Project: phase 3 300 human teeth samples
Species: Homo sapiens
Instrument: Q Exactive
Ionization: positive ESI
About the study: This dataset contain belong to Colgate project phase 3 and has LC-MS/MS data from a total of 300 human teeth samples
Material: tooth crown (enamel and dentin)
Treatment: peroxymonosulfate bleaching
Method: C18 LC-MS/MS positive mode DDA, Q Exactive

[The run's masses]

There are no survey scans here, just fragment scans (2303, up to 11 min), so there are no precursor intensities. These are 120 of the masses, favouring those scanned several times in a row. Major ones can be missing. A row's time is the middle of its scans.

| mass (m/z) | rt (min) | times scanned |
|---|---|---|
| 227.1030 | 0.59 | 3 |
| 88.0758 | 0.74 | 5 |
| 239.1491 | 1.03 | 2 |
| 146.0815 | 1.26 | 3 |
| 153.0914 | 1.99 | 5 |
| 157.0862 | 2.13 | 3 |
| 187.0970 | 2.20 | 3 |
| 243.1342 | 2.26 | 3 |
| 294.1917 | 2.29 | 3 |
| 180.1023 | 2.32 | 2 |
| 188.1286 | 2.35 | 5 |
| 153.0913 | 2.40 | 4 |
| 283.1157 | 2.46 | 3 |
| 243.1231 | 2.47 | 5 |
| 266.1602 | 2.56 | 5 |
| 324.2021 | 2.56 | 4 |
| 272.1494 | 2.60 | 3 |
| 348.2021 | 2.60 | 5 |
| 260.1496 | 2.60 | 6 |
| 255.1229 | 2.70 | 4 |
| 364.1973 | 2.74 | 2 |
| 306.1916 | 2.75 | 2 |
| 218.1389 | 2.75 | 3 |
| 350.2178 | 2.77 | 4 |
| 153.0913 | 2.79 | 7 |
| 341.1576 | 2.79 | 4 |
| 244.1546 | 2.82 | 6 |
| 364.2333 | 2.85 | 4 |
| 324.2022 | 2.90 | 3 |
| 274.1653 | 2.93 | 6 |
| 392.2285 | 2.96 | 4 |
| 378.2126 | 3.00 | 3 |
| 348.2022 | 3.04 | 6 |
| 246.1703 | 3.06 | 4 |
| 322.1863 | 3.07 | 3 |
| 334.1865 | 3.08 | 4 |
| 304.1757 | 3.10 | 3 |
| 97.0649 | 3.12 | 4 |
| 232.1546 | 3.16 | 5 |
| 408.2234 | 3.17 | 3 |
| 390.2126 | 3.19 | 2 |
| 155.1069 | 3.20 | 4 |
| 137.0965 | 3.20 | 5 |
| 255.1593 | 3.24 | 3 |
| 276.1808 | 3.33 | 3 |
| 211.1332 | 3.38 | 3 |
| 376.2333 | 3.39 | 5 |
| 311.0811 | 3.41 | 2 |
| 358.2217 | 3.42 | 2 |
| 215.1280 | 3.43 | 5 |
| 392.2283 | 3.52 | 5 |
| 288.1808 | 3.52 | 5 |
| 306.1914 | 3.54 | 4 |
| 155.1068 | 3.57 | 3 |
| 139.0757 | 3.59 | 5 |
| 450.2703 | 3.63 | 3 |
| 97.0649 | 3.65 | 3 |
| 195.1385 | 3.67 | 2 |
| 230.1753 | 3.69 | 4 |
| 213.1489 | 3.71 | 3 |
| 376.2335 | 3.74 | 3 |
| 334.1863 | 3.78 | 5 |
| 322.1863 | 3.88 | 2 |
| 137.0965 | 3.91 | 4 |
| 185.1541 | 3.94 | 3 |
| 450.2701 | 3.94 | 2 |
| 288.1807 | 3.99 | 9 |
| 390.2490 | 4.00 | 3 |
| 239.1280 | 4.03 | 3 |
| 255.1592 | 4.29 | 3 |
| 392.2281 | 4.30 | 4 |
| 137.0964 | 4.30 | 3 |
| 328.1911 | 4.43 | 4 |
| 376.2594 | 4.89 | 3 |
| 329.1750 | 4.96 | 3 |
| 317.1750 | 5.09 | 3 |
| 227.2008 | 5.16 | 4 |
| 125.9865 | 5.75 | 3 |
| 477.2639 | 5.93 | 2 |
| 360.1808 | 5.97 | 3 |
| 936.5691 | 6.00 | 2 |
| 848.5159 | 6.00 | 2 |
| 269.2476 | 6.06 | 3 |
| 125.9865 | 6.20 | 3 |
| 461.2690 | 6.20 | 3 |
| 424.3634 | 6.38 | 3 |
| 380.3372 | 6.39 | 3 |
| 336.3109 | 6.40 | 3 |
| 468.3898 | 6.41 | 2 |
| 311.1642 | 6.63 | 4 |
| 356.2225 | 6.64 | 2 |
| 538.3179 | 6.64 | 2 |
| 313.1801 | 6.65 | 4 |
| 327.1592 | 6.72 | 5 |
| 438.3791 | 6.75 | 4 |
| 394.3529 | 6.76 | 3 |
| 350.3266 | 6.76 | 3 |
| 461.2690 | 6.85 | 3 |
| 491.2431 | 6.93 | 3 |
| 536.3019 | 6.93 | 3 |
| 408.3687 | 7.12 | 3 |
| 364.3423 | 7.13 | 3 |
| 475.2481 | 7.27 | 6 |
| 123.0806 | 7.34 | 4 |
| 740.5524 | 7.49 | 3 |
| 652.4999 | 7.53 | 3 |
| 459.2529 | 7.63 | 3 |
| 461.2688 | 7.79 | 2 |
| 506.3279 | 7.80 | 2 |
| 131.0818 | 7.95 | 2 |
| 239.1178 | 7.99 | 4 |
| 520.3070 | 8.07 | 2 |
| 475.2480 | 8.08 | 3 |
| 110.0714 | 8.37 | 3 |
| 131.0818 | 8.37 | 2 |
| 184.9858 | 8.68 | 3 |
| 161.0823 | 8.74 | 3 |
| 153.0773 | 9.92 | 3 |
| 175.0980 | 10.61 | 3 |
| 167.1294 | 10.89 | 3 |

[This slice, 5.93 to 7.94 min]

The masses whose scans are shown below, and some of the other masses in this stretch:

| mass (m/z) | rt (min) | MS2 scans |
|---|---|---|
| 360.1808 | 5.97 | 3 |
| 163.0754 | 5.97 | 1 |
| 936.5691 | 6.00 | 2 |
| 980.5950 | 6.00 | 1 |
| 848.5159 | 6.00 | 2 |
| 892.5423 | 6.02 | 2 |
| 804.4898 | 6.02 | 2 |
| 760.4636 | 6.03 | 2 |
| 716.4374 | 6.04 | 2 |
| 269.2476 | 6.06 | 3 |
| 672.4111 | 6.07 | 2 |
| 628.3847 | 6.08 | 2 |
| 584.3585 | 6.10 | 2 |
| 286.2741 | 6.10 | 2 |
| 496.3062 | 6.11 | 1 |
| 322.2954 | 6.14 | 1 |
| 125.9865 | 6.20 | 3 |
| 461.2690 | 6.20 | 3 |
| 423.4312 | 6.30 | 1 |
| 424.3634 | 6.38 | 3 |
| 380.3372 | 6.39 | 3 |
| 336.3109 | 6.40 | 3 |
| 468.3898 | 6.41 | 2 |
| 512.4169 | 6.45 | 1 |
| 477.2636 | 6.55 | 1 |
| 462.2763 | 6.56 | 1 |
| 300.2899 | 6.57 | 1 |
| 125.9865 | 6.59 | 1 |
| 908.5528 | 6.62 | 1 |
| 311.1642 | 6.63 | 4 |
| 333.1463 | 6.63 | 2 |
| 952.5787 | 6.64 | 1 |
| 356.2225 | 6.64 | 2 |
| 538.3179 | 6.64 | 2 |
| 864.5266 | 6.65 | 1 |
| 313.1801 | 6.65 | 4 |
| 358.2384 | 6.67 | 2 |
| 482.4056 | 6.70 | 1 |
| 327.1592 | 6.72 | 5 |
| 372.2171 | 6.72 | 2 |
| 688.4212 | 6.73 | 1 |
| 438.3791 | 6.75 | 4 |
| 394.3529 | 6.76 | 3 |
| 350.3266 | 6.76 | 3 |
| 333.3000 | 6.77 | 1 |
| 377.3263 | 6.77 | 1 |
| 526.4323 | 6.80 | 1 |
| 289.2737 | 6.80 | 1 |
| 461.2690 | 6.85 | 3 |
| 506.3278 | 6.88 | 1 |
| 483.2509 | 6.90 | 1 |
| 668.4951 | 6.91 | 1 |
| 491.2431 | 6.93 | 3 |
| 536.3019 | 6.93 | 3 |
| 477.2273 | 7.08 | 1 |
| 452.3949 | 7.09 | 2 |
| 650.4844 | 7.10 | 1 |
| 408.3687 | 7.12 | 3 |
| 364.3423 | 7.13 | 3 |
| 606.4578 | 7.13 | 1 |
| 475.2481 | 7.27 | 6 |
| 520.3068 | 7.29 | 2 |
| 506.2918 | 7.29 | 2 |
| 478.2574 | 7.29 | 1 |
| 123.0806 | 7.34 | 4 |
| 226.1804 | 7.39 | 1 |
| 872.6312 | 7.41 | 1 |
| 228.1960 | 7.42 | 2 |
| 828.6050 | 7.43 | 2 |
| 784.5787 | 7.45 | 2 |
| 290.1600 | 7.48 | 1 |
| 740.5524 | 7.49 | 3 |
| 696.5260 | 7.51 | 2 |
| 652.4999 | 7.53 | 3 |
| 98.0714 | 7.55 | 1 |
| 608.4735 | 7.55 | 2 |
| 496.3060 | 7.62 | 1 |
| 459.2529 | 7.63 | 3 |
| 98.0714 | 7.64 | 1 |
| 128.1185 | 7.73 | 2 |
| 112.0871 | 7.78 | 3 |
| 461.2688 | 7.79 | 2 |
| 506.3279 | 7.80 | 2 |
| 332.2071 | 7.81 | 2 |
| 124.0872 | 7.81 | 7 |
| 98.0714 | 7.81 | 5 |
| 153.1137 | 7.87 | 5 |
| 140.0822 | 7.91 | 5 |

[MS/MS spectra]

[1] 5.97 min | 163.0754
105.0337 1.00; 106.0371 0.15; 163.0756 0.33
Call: Composition C10H11O2+; not identified further. Possibly formed in the source. (p = 1.00).
Assigned peaks:
  m/z 163.0756 precursor
  m/z 105.0337 C7H5O+ (C3H6O lost)

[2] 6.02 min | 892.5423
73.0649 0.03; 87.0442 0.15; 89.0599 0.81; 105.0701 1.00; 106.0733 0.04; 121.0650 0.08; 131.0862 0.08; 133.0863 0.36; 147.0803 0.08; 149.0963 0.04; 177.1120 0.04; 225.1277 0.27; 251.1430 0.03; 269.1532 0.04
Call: C48H78NO14+; most likely C48H74O14 as [M+NH4]+. No structure assigned. (p = 0.95).
Assigned peaks:
  m/z 225.1277 C16H17O+
  m/z 147.0803 C10H11O+
  m/z 131.0862 C10H11+
  m/z 121.0650 C8H9O+
  m/z 105.0701 C8H9+
  m/z 87.0442 C4H7O2+

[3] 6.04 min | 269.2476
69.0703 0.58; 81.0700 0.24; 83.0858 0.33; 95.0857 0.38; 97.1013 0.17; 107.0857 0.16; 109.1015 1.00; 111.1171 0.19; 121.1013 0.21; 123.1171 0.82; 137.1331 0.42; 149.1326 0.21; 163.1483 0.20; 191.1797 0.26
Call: C17H33O2+; most likely C17H32O2 as [M+H]+. No structure assigned. (p = 0.86).
Assigned peaks:
  m/z 191.1797 C14H23+
  m/z 137.1331 C10H17+
  m/z 123.1171 C9H15+
  m/z 121.1013 C9H13+
  m/z 111.1171 C8H15+
  m/z 109.1015 C8H13+
  m/z 107.0857 C8H11+
  m/z 97.1013 C7H13+
  m/z 95.0857 C7H11+
  m/z 83.0858 C6H11+
  m/z 81.0700 C6H9+
  m/z 69.0703 C5H9+
Structure candidates for C17H32O2 [M+H]+, most likely first:
  16% CC(O)CC1C(C)(O)CCC2C(C)(C)CCCC21C
  84% not listed

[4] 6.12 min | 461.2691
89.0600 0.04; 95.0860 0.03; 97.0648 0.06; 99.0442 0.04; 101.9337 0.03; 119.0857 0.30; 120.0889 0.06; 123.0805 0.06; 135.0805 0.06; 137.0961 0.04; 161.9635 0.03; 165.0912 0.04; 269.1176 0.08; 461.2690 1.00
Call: Precursor ion composition C30H37O4+; no structure assigned.
Assigned peaks:
  m/z 461.2690 precursor
  m/z 269.1176 C17H17O3+
  m/z 165.0912 C10H13O2+
  m/z 137.0961 C9H13O+
  m/z 135.0805 C9H11O+
  m/z 119.0857 C9H11+
  m/z 99.0442 C5H7O2+
  m/z 97.0648 C6H9O+
  m/z 95.0860 C7H11+

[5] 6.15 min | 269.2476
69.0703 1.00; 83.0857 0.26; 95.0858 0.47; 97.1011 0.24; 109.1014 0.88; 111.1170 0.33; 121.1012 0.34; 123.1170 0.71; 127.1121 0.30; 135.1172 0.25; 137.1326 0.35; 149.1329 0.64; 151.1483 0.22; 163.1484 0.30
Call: Composition C17H33O2+; not identified further. (p = 1.00).
Assigned peaks:
  m/z 151.1483 C11H19+
  m/z 137.1326 C10H17+
  m/z 135.1172 C10H15+
  m/z 127.1121 C8H15O+
  m/z 123.1170 C9H15+
  m/z 121.1012 C9H13+
  m/z 111.1170 C8H15+
  m/z 109.1014 C8H13+
  m/z 97.1011 C7H13+
  m/z 95.0858 C7H11+
  m/z 83.0857 C6H11+
  m/z 69.0703 C5H9+

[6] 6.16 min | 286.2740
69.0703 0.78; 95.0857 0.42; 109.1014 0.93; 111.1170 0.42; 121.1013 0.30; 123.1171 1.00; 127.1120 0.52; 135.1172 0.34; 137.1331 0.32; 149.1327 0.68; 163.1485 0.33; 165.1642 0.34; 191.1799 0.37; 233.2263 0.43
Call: Comes out with scan 3, and together they fit one molecule, C17H32O2, as [M+H]+ there and [M+NH4]+ here. So this ion is probably C17H36NO2+.
Assigned peaks:
  m/z 233.2263 C17H29+ (2 H2O + NH3 lost)
  m/z 191.1799 C14H23+
  m/z 149.1327 C11H17+
  m/z 137.1331 C10H17+
  m/z 135.1172 C10H15+
  m/z 127.1120 C8H15O+
  m/z 123.1171 C9H15+
  m/z 121.1013 C9H13+
  m/z 111.1170 C8H15+
  m/z 109.1014 C8H13+
  m/z 95.0857 C7H11+
  m/z 69.0703 C5H9+

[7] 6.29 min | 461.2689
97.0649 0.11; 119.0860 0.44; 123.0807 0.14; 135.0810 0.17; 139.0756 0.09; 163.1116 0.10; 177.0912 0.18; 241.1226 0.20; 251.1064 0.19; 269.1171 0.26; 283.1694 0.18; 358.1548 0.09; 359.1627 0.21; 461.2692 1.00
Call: By mass alone: 139.0756 C8H11O2+, 135.0810 C9H11O+, 119.0860 C9H11+, 97.0649 C6H9O+. No formula scored well. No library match.

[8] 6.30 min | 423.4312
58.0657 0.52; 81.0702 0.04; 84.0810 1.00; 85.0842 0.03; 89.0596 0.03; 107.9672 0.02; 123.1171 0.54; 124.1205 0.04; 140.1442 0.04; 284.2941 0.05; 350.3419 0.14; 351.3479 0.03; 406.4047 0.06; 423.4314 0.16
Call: [M+H]+ of C27H54N2O; probably N-(2,2,6,6-tetramethylpiperidin-4-yl)octadecanamide, CCCCCCCCCCCCCCCCCC(=O)NC1CC(C)(C)NC(C)(C)C1 or a near isomer. (p = 0.77).
Assigned peaks:
  m/z 423.4314 precursor
  m/z 406.4047 C27H52NO+ (NH3 lost)
  m/z 350.3419 C23H44NO+ (C4H11N lost)
  m/z 123.1171 C9H15+
  m/z 84.0810 C5H10N+
  m/z 58.0657 C3H8N+

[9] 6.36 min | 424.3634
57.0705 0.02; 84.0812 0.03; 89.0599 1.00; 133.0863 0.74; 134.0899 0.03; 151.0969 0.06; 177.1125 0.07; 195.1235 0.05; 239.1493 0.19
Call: [M+NH4]+ of C22H46O6; probably Laureth-5, CCCCCCCCCCCCOCCOCCOCCOCCOCCO or a near isomer. (p = 0.78).
Assigned peaks:
  m/z 239.1493 C10H23O6+
  m/z 195.1235 C8H19O5+
  m/z 151.0969 C6H15O4+
Structure candidates for C22H46O6 [M+NH4]+, most likely first:
  49% Laureth-5, CCCCCCCCCCCCOCCOCCOCCOCCOCCO
  17% CCCCCCCCCCC(C)OCCOCCOCCOCCOCCO
  9% CCCCCCCCCC(CC)OCCOCCOCCOCCOCCO
  4% CCCCCCCC(CCCC)OCCOCCOCCOCCOCCO
  21% not listed

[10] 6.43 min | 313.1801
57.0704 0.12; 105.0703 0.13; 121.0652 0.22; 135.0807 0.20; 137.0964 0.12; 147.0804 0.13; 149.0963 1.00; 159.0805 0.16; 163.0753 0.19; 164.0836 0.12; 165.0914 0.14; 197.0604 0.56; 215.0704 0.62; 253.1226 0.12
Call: Composition C20H25O3+; not identified further. (p = 0.99).
Assigned peaks:
  m/z 253.1226 C17H17O2+ (C3H8O lost)
  m/z 215.0704 C13H11O3+ (C7H14 lost)
  m/z 197.0604 C13H9O2+
  m/z 165.0914 C10H13O2+
  m/z 164.0836 C10H12O2+•
  m/z 163.0753 C10H11O2+
  m/z 159.0805 C11H11O+
  m/z 149.0963 C10H13O+
  m/z 147.0804 C10H11O+
  m/z 137.0964 C9H13O+
  m/z 135.0807 C9H11O+
  m/z 121.0652 C8H9O+
  m/z 105.0703 C8H9+
  m/z 57.0704 C4H9+

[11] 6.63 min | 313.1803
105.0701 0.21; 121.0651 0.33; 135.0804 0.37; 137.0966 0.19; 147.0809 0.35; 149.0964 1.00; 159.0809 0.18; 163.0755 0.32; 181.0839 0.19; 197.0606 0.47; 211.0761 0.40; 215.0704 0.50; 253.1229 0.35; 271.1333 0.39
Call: C20H25O3+; most likely C20H24O3 as [M+H]+. No structure assigned. (p = 0.92).
Assigned peaks:
  m/z 271.1333 C17H19O3+ (C3H6 lost)
  m/z 253.1229 C17H17O2+ (C3H8O lost)
  m/z 215.0704 C13H11O3+ (C7H14 lost)
  m/z 211.0761 C14H11O2+
  m/z 197.0606 C13H9O2+
  m/z 163.0755 C10H11O2+
  m/z 159.0809 C11H11O+
  m/z 149.0964 C10H13O+
  m/z 147.0809 C10H11O+
  m/z 137.0966 C9H13O+
  m/z 135.0804 C9H11O+
  m/z 121.0651 C8H9O+
  m/z 105.0701 C8H9+

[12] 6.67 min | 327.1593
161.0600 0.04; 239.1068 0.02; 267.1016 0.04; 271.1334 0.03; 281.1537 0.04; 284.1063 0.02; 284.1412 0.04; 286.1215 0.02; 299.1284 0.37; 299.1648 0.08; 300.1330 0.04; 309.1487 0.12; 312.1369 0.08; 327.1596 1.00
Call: Composition C20H23O4+; not identified further. (p = 1.00).
Assigned peaks:
  m/z 327.1596 precursor
  m/z 312.1369 C19H20O4+•
  m/z 309.1487 C20H21O3+ (H2O lost)
  m/z 299.1648 C19H23O3+ (CO lost)
  m/z 299.1284 C18H19O4+ (C2H4 lost)
  m/z 284.1412 C18H20O3+•
  m/z 281.1537 C19H21O2+ (CH2O2 lost)
  m/z 271.1334 C17H19O3+ (C3H4O lost)
  m/z 267.1016 C17H15O3+ (C3H8O lost)
  m/z 239.1068 C16H15O2+ (C4H8O2 lost)
  m/z 161.0600 C10H9O2+

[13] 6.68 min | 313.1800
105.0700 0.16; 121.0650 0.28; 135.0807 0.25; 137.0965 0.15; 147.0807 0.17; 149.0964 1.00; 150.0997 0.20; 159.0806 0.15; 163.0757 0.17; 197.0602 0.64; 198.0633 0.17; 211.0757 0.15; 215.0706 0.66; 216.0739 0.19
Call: C20H25O3+; most likely C20H24O3 as [M+H]+. No structure assigned. (p = 0.95).
Assigned peaks:
  m/z 215.0706 C13H11O3+ (C7H14 lost)
  m/z 211.0757 C14H11O2+
  m/z 197.0602 C13H9O2+
  m/z 163.0757 C10H11O2+
  m/z 159.0806 C11H11O+
  m/z 149.0964 C10H13O+
  m/z 147.0807 C10H11O+
  m/z 137.0965 C9H13O+
  m/z 135.0807 C9H11O+
  m/z 121.0650 C8H9O+
  m/z 105.0700 C8H9+

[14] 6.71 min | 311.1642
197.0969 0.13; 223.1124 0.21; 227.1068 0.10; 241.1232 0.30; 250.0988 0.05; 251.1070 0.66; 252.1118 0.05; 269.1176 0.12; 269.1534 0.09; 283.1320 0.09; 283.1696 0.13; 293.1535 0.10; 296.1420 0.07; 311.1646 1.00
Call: Composition C20H23O3+; not identified further. (p = 1.00).
Assigned peaks:
  m/z 311.1646 precursor
  m/z 296.1420 C19H20O3+•
  m/z 293.1535 C20H21O2+ (H2O lost)
  m/z 283.1696 C19H23O2+ (CO lost)
  m/z 269.1534 C18H21O2+ (C2H2O lost)
  m/z 269.1176 C17H17O3+ (C3H6 lost)
  m/z 251.1070 C17H15O2+ (C3H8O lost)
  m/z 241.1232 C16H17O2+ (C4H6O lost)
  m/z 227.1068 C15H15O2+ (C5H8O lost)
  m/z 223.1124 C16H15O+ (C4H8O2 lost)
  m/z 197.0969 C14H13O+

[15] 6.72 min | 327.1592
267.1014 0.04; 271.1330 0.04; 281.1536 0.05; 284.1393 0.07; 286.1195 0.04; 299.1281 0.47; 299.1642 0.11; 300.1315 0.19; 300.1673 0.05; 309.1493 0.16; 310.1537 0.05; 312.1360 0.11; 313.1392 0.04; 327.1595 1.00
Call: C20H23O4+; most likely C20H22O4 as [M+H]+. No structure assigned. (p = 0.96).
Assigned peaks:
  m/z 327.1595 precursor
  m/z 312.1360 C19H20O4+•
  m/z 309.1493 C20H21O3+ (H2O lost)
  m/z 299.1642 C19H23O3+ (CO lost)
  m/z 299.1281 C18H19O4+ (C2H4 lost)
  m/z 281.1536 C19H21O2+ (CH2O2 lost)
  m/z 271.1330 C17H19O3+ (C3H4O lost)
  m/z 267.1014 C17H15O3+ (C3H8O lost)

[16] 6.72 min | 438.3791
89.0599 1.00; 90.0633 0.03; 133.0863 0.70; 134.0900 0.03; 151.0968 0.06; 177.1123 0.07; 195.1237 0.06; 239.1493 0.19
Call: C23H52NO6+; most likely C23H48O6 as [M+NH4]+. No structure assigned. (p = 0.90).
Assigned peaks:
  m/z 239.1493 C10H23O6+
  m/z 195.1237 C8H19O5+
  m/z 151.0968 C6H15O4+
Structure candidates for C23H48O6 [M+NH4]+, most likely first:
  13% 2-[2-[2-[2-(2-tridecoxyethoxy)ethoxy]ethoxy]ethoxy]ethanol, CCCCCCCCCCCCCOCCOCCOCCOCCOCCO
  8% CCCCCCCCCCCC(C)OCCOCCOCCOCCOCCO (in silico)
  3% CCCCCCCC(CCCCC)OCCOCCOCCOCCOCCO
  76% not listed

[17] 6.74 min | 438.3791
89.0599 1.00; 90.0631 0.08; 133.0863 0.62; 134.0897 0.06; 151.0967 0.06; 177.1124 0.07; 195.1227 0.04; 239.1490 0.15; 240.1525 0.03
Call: C23H52NO6+; most likely C23H48O6 as [M+NH4]+. No structure assigned. (p = 0.90). Class: Organooxygen compounds.
Assigned peaks:
  m/z 239.1490 C10H23O6+
  m/z 195.1227 C8H19O5+
  m/z 151.0967 C6H15O4+
Structure candidates for C23H48O6 [M+NH4]+, most likely first:
  13% 2-[2-[2-[2-(2-tridecoxyethoxy)ethoxy]ethoxy]ethoxy]ethanol, CCCCCCCCCCCCCOCCOCCOCCOCCOCCO
  8% CCCCCCCCCCCC(C)OCCOCCOCCOCCOCCO (in silico)
  3% CCCCCCCC(CCCCC)OCCOCCOCCOCCOCCO
  76% not listed

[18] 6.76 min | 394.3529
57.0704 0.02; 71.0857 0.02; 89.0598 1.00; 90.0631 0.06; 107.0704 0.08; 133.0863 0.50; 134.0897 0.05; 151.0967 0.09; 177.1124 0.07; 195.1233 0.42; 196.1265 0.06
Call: C21H48NO5+; most likely C21H44O5 as [M+NH4]+. No structure assigned. (p = 0.98).
Assigned peaks:
  m/z 195.1233 C8H19O5+
  m/z 151.0967 C6H15O4+
  m/z 107.0704 C4H11O3+
Structure candidates for C21H44O5 [M+NH4]+, most likely first:
  13% 2-[2-[2-(2-tridecoxyethoxy)ethoxy]ethoxy]ethanol, CCCCCCCCCCCCCOCCOCCOCCOCCO
  6% 2-[2-[2-(2-tridecan-7-yloxyethoxy)ethoxy]ethoxy]ethanol, CCCCCCC(CCCCCC)OCCOCCOCCOCCO
  4% CCCCCCCCCCCC(C)OCCOCCOCCOCCO (in silico)
  77% not listed

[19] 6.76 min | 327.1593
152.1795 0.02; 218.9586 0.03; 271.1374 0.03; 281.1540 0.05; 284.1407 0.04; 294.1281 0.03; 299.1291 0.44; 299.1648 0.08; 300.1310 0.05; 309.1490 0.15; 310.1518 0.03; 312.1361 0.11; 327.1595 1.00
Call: Composition C20H23O4+; not identified further. (p = 1.00).
Assigned peaks:
  m/z 327.1595 precursor
  m/z 312.1361 C19H20O4+•
  m/z 309.1490 C20H21O3+ (H2O lost)
  m/z 299.1648 C19H23O3+ (CO lost)
  m/z 299.1291 C18H19O4+ (C2H4 lost)
  m/z 284.1407 C18H20O3+•
  m/z 281.1540 C19H21O2+ (CH2O2 lost)

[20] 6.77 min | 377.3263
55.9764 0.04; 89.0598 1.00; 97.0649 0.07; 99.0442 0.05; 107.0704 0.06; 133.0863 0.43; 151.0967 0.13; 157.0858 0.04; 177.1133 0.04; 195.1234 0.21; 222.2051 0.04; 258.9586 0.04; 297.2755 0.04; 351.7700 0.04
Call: Appears at about the same time as scan 18, and the two masses fit one molecule, C21H44O5, as [M+NH4]+ there and [M+H]+ here. [M+H]+ of C21H44O5; a weak lead is 2-[2-[2-(2-tridecoxyethoxy)ethoxy]ethoxy]ethanol, CCCCCCCCCCCCCOCCOCCOCCOCCO or something close to it. (p = 0.51).
Assigned peaks:
  m/z 195.1234 C8H19O5+
  m/z 151.0967 C6H15O4+
  m/z 107.0704 C4H11O3+
  m/z 99.0442 C5H7O2+
  m/z 97.0649 C6H9O+
Structure candidates for C21H44O5 [M+H]+, most likely first:
  42% 2-[2-[2-(2-tridecoxyethoxy)ethoxy]ethoxy]ethanol, CCCCCCCCCCCCCOCCOCCOCCOCCO
  58% not listed

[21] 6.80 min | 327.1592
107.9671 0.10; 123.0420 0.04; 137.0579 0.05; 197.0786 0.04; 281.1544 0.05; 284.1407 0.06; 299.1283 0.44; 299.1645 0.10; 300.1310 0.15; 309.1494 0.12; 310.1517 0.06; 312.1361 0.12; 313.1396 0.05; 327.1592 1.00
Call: C20H23O4+; most likely C20H22O4 as [M+H]+. No structure assigned. (p = 0.94).
Assigned peaks:
  m/z 327.1592 precursor
  m/z 312.1361 C19H20O4+•
  m/z 309.1494 C20H21O3+ (H2O lost)
  m/z 299.1645 C19H23O3+ (CO lost)
  m/z 299.1283 C18H19O4+ (C2H4 lost)
  m/z 284.1407 C18H20O3+•
  m/z 281.1544 C19H21O2+ (CH2O2 lost)

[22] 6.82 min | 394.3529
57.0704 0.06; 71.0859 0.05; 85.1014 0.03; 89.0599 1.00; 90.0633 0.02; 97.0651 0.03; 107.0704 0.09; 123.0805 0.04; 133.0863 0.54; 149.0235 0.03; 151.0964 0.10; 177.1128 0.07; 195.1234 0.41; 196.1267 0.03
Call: Elutes with scan 20, and together they fit one molecule, C21H44O5, as [M+H]+ there and [M+NH4]+ here. That would make the ion C21H48NO5+.
Assigned peaks:
  m/z 195.1234 C8H19O5+
  m/z 151.0964 C6H15O4+
  m/z 107.0704 C4H11O3+
  m/z 71.0859 C5H11+
  m/z 57.0704 C4H9+
Structure candidates for C21H44O5 [M+NH4]+, most likely first:
  13% 2-[2-[2-(2-tridecoxyethoxy)ethoxy]ethoxy]ethanol, CCCCCCCCCCCCCOCCOCCOCCOCCO
  6% 2-[2-[2-(2-tridecan-7-yloxyethoxy)ethoxy]ethoxy]ethanol, CCCCCCC(CCCCCC)OCCOCCOCCOCCO
  4% CCCCCCCCCCCC(C)OCCOCCOCCOCCO (in silico)
  77% not listed

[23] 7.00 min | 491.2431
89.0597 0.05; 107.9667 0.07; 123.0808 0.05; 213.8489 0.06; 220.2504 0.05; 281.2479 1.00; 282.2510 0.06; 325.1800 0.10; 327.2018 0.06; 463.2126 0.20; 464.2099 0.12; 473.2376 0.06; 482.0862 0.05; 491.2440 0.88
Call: Neutral losses: C2H4 to 463.2126. Ranked ion formulas (unconfirmed): C30H35O6+, score 0.65. The first would be C30H34O6 as [M+H]+. Assuming C30H35O6+: peaks explained: 463.2126 C28H31O6+, 325.1800 C21H25O3+. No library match.

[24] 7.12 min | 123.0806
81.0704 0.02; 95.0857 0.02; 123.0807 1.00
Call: Composition C8H11O+; not identified further. Possibly formed in the source. (p = 1.00).
Assigned peaks:
  m/z 95.0857 C7H11+ (CO lost)
  m/z 81.0704 C6H9+ (C2H2O lost)

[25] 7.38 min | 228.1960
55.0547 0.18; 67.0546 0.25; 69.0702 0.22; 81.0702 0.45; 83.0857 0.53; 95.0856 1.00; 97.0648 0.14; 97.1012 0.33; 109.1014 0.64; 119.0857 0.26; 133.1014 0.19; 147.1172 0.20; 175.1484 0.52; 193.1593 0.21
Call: Composition C13H26NO2+; not identified further. (p = 1.00).
Assigned peaks:
  m/z 193.1593 C13H21O+ (H2O + NH3 lost)
  m/z 175.1484 C13H19+ (2 H2O + NH3 lost)
  m/z 147.1172 C11H15+
  m/z 133.1014 C10H13+
  m/z 119.0857 C9H11+
  m/z 109.1014 C8H13+
  m/z 97.1012 C7H13+
  m/z 97.0648 C6H9O+
  m/z 95.0856 C7H11+
  m/z 83.0857 C6H11+
  m/z 81.0702 C6H9+
  m/z 69.0702 C5H9+
  m/z 67.0546 C5H7+
  m/z 55.0547 C4H7+

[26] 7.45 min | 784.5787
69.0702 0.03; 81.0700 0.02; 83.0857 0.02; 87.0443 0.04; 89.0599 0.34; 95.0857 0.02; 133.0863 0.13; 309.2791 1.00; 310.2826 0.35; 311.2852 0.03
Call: C40H82NO13+; most likely C40H78O13 as [M+NH4]+. No structure assigned. (p = 0.98).
Assigned peaks:
  m/z 309.2791 C20H37O2+
  m/z 133.0863 C6H13O3+
  m/z 89.0599 C4H9O2+
  m/z 87.0443 C4H7O2+
Structure candidates for C40H78O13 [M+NH4]+, most likely first:
  20% CCCCCCCCC=CCCCCCCCC(=O)OCCOCCOCCOCCOCCOCCOCCOCCOCCOCCOCCO (in silico)
  80% not listed

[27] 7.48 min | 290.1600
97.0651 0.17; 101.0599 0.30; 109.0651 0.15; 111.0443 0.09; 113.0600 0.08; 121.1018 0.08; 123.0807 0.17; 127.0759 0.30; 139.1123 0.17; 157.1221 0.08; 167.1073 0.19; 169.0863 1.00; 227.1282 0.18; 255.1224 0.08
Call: C13H24NO6+; most likely C13H20O6 as [M+NH4]+. No structure assigned. (p = 0.91).
Assigned peaks:
  m/z 255.1224 C13H19O5+ (H2O + NH3 lost)
  m/z 227.1282 C12H19O4+ (CH5NO2 lost)
  m/z 169.0863 C9H13O3+
  m/z 167.1073 C10H15O2+
  m/z 157.1221 C9H17O2+
  m/z 139.1123 C9H15O+
  m/z 127.0759 C7H11O2+
  m/z 121.1018 C9H13+
  m/z 113.0600 C6H9O2+
  m/z 111.0443 C6H7O2+
  m/z 109.0651 C7H9O+
  m/z 101.0599 C5H9O2+
  m/z 97.0651 C6H9O+
Structure candidates for C13H20O6 [M+NH4]+, most likely first:
  5% 6,8-dioxotridecanedioic acid, O=C(O)CCCCC(=O)CC(=O)CCCCC(=O)O
  3% CCC1CC(=O)OC(C)CC(=O)OC(C)CC(=O)O1
  3% CC(C)(CC(=O)CC(=O)CC(C)(C)C(=O)O)C(=O)O (in silico)
  89% not listed

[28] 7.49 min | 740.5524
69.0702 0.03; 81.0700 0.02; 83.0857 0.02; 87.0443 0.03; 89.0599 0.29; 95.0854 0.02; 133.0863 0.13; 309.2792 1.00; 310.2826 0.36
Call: C38H78NO12+; most likely C38H74O12 as [M+NH4]+. No structure assigned. (p = 1.00). Class: Fatty Acyls.
Assigned peaks:
  m/z 309.2792 C20H37O2+
  m/z 133.0863 C6H13O3+
  m/z 89.0599 C4H9O2+
Structure candidates for C38H74O12 [M+NH4]+, most likely first:
  22% CCCCCCCCC=CCCCCCCCC(=O)OCCOCCOCCOCCOCCOCCOCCOCCOCCOCCO (in silico)
  78% not listed

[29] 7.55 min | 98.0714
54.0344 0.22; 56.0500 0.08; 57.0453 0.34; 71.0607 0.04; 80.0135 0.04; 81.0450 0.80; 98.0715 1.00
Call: Composition C4H8N3+; not identified further. (p = 1.00).
Assigned peaks:
  m/z 98.0715 precursor
  m/z 81.0450 C4H5N2+ (NH3 lost)
  m/z 71.0607 C3H7N2+ (HCN lost)
  m/z 57.0453 C2H5N2+ (C2H3N lost)
  m/z 56.0500 C3H6N+ (CH2N2 lost)
  m/z 54.0344 C3H4N+ (CH4N2 lost)

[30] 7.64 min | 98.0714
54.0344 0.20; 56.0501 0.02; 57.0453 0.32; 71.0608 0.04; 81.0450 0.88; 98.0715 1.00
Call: Composition C4H8N3+; not identified further. (p = 1.00).
Assigned peaks:
  m/z 98.0715 precursor
  m/z 81.0450 C4H5N2+ (NH3 lost)
  m/z 71.0608 C3H7N2+ (HCN lost)
  m/z 57.0453 C2H5N2+ (C2H3N lost)
  m/z 54.0344 C3H4N+ (CH4N2 lost)

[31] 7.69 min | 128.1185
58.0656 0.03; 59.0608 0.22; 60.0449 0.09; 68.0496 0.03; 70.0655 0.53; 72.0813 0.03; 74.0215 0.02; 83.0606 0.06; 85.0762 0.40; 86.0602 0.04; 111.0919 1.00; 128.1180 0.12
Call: Composition C6H14N3+; not identified further. (p = 1.00).
Assigned peaks:
  m/z 128.1180 precursor
  m/z 111.0919 C6H11N2+ (NH3 lost)
  m/z 85.0762 C4H9N2+ (C2H5N lost)
  m/z 83.0606 C4H7N2+ (C2H7N lost)
  m/z 70.0655 C4H8N+ (C2H6N2 lost)
  m/z 59.0608 C2H7N2+ (C4H7N lost)
Structure candidates for C6H13N3 [M+H]+, most likely first:
  10% 2-(2-methyl-4,5-dihydroimidazol-1-yl)ethanamine, CC1=NCCN1CCN
  90% not listed

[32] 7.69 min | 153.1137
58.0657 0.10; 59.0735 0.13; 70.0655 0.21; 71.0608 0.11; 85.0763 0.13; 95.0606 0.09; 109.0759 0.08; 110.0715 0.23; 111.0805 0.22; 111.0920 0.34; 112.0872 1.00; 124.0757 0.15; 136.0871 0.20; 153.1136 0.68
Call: Composition C7H13N4+; not identified further. (p = 1.00).
Assigned peaks:
  m/z 153.1136 precursor
  m/z 136.0871 C7H10N3+ (NH3 lost)
  m/z 112.0872 C5H10N3+ (C2H3N lost)
  m/z 111.0920 C6H11N2+ (CH2N2 lost)
  m/z 110.0715 C5H8N3+ (C2H5N lost)
  m/z 109.0759 C6H9N2+ (CH4N2 lost)
  m/z 95.0606 C5H7N2+ (C2H6N2 lost)
  m/z 85.0763 C4H9N2+ (C3H4N2 lost)
  m/z 71.0608 C3H7N2+ (C4H6N2 lost)
  m/z 70.0655 C4H8N+ (C3H5N3 lost)
  m/z 58.0657 C3H8N+ (C4H5N3 lost)

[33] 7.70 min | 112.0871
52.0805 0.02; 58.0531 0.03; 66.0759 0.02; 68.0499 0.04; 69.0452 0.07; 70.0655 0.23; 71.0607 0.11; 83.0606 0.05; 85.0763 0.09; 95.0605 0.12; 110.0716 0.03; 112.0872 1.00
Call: Composition C5H10N3+; not identified further. (p = 1.00).
Assigned peaks:
  m/z 112.0872 precursor
  m/z 95.0605 C5H7N2+ (NH3 lost)
  m/z 85.0763 C4H9N2+ (HCN lost)
  m/z 83.0606 C4H7N2+ (CH3N lost)
  m/z 71.0607 C3H7N2+ (C2H3N lost)
  m/z 70.0655 C4H8N+ (CH2N2 lost)
  m/z 69.0452 C3H5N2+ (C2H5N lost)
  m/z 68.0499 C4H6N+ (CH4N2 lost)

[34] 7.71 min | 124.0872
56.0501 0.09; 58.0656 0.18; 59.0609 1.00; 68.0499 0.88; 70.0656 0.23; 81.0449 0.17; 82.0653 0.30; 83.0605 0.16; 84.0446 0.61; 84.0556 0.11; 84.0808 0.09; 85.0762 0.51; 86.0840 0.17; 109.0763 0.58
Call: Composition C6H10N3+; not identified further. (p = 0.94).
Assigned peaks:
  m/z 85.0762 C4H9N2+ (C2HN lost)
  m/z 84.0808 C5H10N+ (CN2 lost)
  m/z 84.0556 C3H6N3+ (C3H4 lost)
  m/z 83.0605 C4H7N2+ (C2H3N lost)
  m/z 82.0653 C5H8N+ (CH2N2 lost)
  m/z 81.0449 C4H5N2+ (C2H5N lost)
  m/z 70.0656 C4H8N+ (C2H2N2 lost)
  m/z 68.0499 C4H6N+ (C2H4N2 lost)
  m/z 59.0609 C2H7N2+ (C4H3N lost)
  m/z 58.0656 C3H8N+ (C3H2N2 lost)
  m/z 56.0501 C3H6N+ (C3H4N2 lost)

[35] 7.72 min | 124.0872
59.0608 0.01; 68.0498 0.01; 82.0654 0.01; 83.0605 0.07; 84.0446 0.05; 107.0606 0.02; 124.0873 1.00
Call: Composition C6H10N3+; not identified further. (p = 1.00). Class: Diazines.
Assigned peaks:
  m/z 124.0873 precursor
  m/z 107.0606 C6H7N2+ (NH3 lost)
  m/z 83.0605 C4H7N2+ (C2H3N lost)
  m/z 82.0654 C5H8N+ (CH2N2 lost)
  m/z 68.0498 C4H6N+ (C2H4N2 lost)
  m/z 59.0608 C2H7N2+ (C4H3N lost)

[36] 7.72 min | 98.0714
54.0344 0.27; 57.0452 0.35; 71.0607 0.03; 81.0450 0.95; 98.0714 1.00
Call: Composition C4H8N3+; not identified further. (p = 1.00).
Assigned peaks:
  m/z 98.0714 precursor
  m/z 81.0450 C4H5N2+ (NH3 lost)
  m/z 57.0452 C2H5N2+ (C2H3N lost)
  m/z 54.0344 C3H4N+ (CH4N2 lost)

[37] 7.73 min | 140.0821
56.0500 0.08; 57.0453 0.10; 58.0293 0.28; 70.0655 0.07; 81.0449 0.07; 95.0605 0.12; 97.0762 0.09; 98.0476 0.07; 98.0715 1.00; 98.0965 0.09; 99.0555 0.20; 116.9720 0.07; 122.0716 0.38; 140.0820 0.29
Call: C6H10N3O+; most likely C6H9N3O as [M+H]+. No structure assigned. (p = 0.84).
Assigned peaks:
  m/z 140.0820 precursor
  m/z 122.0716 C6H8N3+ (H2O lost)
  m/z 99.0555 C4H7N2O+ (C2H3N lost)
  m/z 98.0715 C4H8N3+ (C2H2O lost)
  m/z 97.0762 C5H9N2+ (HNCO lost)
  m/z 95.0605 C5H7N2+ (CH3NO lost)
  m/z 81.0449 C4H5N2+ (C2H5NO lost)
  m/z 70.0655 C4H8N+ (C2H2N2O lost)
  m/z 58.0293 C2H4NO+ (C4H6N2 lost)
  m/z 57.0453 C2H5N2+ (C4H5NO lost)
  m/z 56.0500 C3H6N+ (C3H4N2O lost)

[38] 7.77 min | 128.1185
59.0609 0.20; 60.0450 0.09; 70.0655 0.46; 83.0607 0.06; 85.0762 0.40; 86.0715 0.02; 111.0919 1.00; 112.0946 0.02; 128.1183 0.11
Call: Composition C6H14N3+; not identified further. (p = 1.00).
Assigned peaks:
  m/z 128.1183 precursor
  m/z 111.0919 C6H11N2+ (NH3 lost)
  m/z 85.0762 C4H9N2+ (C2H5N lost)
  m/z 83.0607 C4H7N2+ (C2H7N lost)
  m/z 70.0655 C4H8N+ (C2H6N2 lost)
  m/z 59.0609 C2H7N2+ (C4H7N lost)
Structure candidates for C6H13N3 [M+H]+, most likely first:
  10% 2-(2-methyl-4,5-dihydroimidazol-1-yl)ethanamine, CC1=NCCN1CCN
  90% not listed

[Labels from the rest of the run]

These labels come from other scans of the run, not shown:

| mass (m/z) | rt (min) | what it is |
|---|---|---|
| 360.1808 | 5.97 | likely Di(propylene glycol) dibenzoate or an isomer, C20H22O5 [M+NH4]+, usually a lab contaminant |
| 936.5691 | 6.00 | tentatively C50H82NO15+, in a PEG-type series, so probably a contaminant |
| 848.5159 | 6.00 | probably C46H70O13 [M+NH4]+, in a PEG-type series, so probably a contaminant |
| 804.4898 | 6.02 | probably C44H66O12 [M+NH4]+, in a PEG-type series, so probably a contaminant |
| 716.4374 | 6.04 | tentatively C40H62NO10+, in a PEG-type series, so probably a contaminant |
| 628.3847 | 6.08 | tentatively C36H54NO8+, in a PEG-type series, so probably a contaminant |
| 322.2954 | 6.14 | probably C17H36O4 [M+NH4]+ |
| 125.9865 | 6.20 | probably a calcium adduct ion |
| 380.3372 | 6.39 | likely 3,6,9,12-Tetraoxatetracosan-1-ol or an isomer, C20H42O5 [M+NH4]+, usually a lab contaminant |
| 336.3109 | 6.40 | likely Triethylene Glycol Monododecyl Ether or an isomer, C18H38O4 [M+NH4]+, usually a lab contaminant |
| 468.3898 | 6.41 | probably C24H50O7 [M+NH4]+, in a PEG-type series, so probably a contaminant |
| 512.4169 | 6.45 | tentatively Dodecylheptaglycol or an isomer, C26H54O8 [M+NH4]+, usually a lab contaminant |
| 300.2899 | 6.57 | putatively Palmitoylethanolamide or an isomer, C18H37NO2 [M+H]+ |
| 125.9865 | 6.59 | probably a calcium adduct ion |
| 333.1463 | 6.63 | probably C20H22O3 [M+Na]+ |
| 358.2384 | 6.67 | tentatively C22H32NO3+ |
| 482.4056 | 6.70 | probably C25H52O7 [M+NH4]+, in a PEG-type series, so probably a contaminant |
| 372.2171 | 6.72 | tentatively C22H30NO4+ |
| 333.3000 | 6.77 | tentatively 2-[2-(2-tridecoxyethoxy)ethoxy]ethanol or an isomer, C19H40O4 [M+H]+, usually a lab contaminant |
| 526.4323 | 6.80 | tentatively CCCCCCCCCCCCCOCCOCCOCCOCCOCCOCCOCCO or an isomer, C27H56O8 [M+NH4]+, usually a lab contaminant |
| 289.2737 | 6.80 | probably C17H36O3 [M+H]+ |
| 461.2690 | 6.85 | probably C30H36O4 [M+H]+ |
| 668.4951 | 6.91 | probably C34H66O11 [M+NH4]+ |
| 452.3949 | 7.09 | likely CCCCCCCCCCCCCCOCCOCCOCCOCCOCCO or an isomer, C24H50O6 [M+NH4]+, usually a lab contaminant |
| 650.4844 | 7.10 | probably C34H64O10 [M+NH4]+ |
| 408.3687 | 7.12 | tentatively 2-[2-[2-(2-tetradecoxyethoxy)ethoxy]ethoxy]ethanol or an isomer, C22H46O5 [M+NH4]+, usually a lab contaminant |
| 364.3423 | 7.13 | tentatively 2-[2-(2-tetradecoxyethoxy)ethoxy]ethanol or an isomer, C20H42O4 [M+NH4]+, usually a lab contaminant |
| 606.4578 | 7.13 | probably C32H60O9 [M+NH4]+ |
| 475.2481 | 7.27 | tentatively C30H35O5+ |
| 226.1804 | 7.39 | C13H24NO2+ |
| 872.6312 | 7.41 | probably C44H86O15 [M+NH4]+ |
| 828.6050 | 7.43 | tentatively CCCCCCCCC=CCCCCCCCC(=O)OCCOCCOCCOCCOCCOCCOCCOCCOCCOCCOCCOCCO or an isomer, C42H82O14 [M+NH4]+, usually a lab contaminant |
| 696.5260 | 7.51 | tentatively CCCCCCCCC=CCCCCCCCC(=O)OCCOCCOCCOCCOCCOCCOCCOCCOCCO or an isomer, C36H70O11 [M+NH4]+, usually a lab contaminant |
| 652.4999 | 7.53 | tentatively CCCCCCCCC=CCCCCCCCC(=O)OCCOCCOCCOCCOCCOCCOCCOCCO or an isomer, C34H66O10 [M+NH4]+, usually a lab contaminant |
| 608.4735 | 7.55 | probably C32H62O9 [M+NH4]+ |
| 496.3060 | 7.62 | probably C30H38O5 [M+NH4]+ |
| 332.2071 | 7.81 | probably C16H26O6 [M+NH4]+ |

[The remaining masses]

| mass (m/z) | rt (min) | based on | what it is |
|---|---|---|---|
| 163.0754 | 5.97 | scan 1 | C10H11O2+ |
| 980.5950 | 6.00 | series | probably a PEG-type polymer or detergent, one of a series 44.026 Da apart in neutral mass |
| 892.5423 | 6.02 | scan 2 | probably C48H74O14 [M+NH4]+, in a PEG-type series, so probably a contaminant |
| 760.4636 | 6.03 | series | probably a PEG-type polymer or detergent, one of a series 44.026 Da apart in neutral mass |
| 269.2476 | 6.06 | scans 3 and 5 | probably C17H32O2 [M+H]+ |
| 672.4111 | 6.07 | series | probably a PEG-type polymer or detergent, one of a series 44.026 Da apart in neutral mass |
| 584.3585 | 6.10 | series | probably a PEG-type polymer or detergent, one of a series 44.026 Da apart in neutral mass |
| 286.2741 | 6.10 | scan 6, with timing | probably [M+NH4]+ of the molecule that gives 269.2476 (C17H32O2) |
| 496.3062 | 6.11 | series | probably a PEG-type polymer or detergent, one of a series 44.026 Da apart in neutral mass |
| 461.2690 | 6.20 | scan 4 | C30H37O4+ |
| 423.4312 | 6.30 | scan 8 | likely N-(2,2,6,6-tetramethylpiperidin-4-yl)octadecanamide or an isomer, C27H54N2O [M+H]+, usually a lab contaminant |
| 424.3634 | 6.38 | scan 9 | likely Laureth-5 or an isomer, C22H46O6 [M+NH4]+, usually a lab contaminant |
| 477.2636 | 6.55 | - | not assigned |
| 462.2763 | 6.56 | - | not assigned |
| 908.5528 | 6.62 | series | probably a PEG-type polymer or detergent, one of a series 44.026 Da apart in neutral mass |
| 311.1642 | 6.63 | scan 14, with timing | probably [M+H]+ of the molecule that gives 333.1463 (C20H22O3) |
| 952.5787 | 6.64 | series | probably a PEG-type polymer or detergent, one of a series 44.026 Da apart in neutral mass |
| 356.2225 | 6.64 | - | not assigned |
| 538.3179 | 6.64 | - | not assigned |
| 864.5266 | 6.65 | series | probably a PEG-type polymer or detergent, one of a series 44.026 Da apart in neutral mass |
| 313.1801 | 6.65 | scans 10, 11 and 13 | probably C20H24O3 [M+H]+ |
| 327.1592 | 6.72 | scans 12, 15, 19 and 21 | probably C20H22O4 [M+H]+ |
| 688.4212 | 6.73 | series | probably a PEG-type polymer or detergent, one of a series 44.026 Da apart in neutral mass |
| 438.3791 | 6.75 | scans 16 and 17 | probably C23H48O6 [M+NH4]+, in a PEG-type series, so probably a contaminant |
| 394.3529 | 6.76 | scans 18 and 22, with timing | probably [M+NH4]+ of the molecule that gives 377.3263 (C21H44O5), usually a lab contaminant |
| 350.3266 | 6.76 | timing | probably [M+NH4]+ of the molecule that gives 333.3000 (tentatively 2-[2-(2-tridecoxyethoxy)ethoxy]ethanol or an isomer), usually a lab contaminant |
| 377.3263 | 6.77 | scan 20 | tentatively 2-[2-[2-(2-tridecoxyethoxy)ethoxy]ethoxy]ethanol or an isomer, C21H44O5 [M+H]+, usually a lab contaminant |
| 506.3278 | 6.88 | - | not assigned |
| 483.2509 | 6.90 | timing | probably [M+Na]+ of the molecule that gives 461.2690 (C30H36O4) |
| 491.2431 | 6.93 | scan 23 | not assigned |
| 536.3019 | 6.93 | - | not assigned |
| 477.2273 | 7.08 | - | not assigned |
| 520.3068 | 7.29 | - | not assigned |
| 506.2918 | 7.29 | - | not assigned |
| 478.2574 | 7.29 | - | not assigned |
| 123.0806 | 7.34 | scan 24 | C8H11O+ |
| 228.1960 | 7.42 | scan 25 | C13H26NO2+ |
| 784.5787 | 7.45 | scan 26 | probably C40H78O13 [M+NH4]+ |
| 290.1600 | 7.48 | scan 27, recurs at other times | probably C13H20O6 [M+NH4]+ (perhaps background, or a peak's tail) |
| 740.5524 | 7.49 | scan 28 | probably C38H74O12 [M+NH4]+ |
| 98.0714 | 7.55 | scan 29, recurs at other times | C4H8N3+ (perhaps background, or a peak's tail) |
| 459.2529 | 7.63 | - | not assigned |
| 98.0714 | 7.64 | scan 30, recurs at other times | C4H8N3+ (perhaps background, or a peak's tail) |
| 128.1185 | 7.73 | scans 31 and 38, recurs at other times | C6H14N3+ (perhaps background, or a peak's tail) |
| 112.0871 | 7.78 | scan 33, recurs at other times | C5H10N3+ (perhaps background, or a peak's tail) |
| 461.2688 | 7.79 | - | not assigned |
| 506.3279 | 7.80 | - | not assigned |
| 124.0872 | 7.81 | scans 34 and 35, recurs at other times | C6H10N3+ (perhaps background, or a peak's tail) |
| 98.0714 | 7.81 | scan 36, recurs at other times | C4H8N3+ (perhaps background, or a peak's tail) |
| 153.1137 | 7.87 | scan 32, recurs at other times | C7H13N4+ (perhaps background, or a peak's tail) |
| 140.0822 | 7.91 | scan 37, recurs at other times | probably C6H9N3O [M+H]+ (perhaps background, or a peak's tail) |

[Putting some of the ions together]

- At 6.06 min, 2 masses probably come from one molecule, C17H32O2: 269.2476 [M+H]+ and 286.2741 [M+NH4]+.
- At 6.63 min, 2 masses probably come from one molecule, C20H22O3: 333.1463 [M+Na]+ and 311.1642 [M+H]+.
- At 6.77 min, 2 masses probably come from one molecule, tentatively 2-[2-(2-tridecoxyethoxy)ethoxy]ethanol or an isomer (C19H40O4), usually a lab contaminant: 333.3000 [M+H]+ and 350.3266 [M+NH4]+.
- At 6.77 min, 2 masses probably come from one molecule, tentatively 2-[2-[2-(2-tridecoxyethoxy)ethoxy]ethoxy]ethanol or an isomer (C21H44O5), usually a lab contaminant: 377.3263 [M+H]+ and 394.3529 [M+NH4]+.
- At 6.85 min, 2 masses probably come from one molecule, C30H36O4: 461.2690 [M+H]+ and 483.2509 [M+Na]+.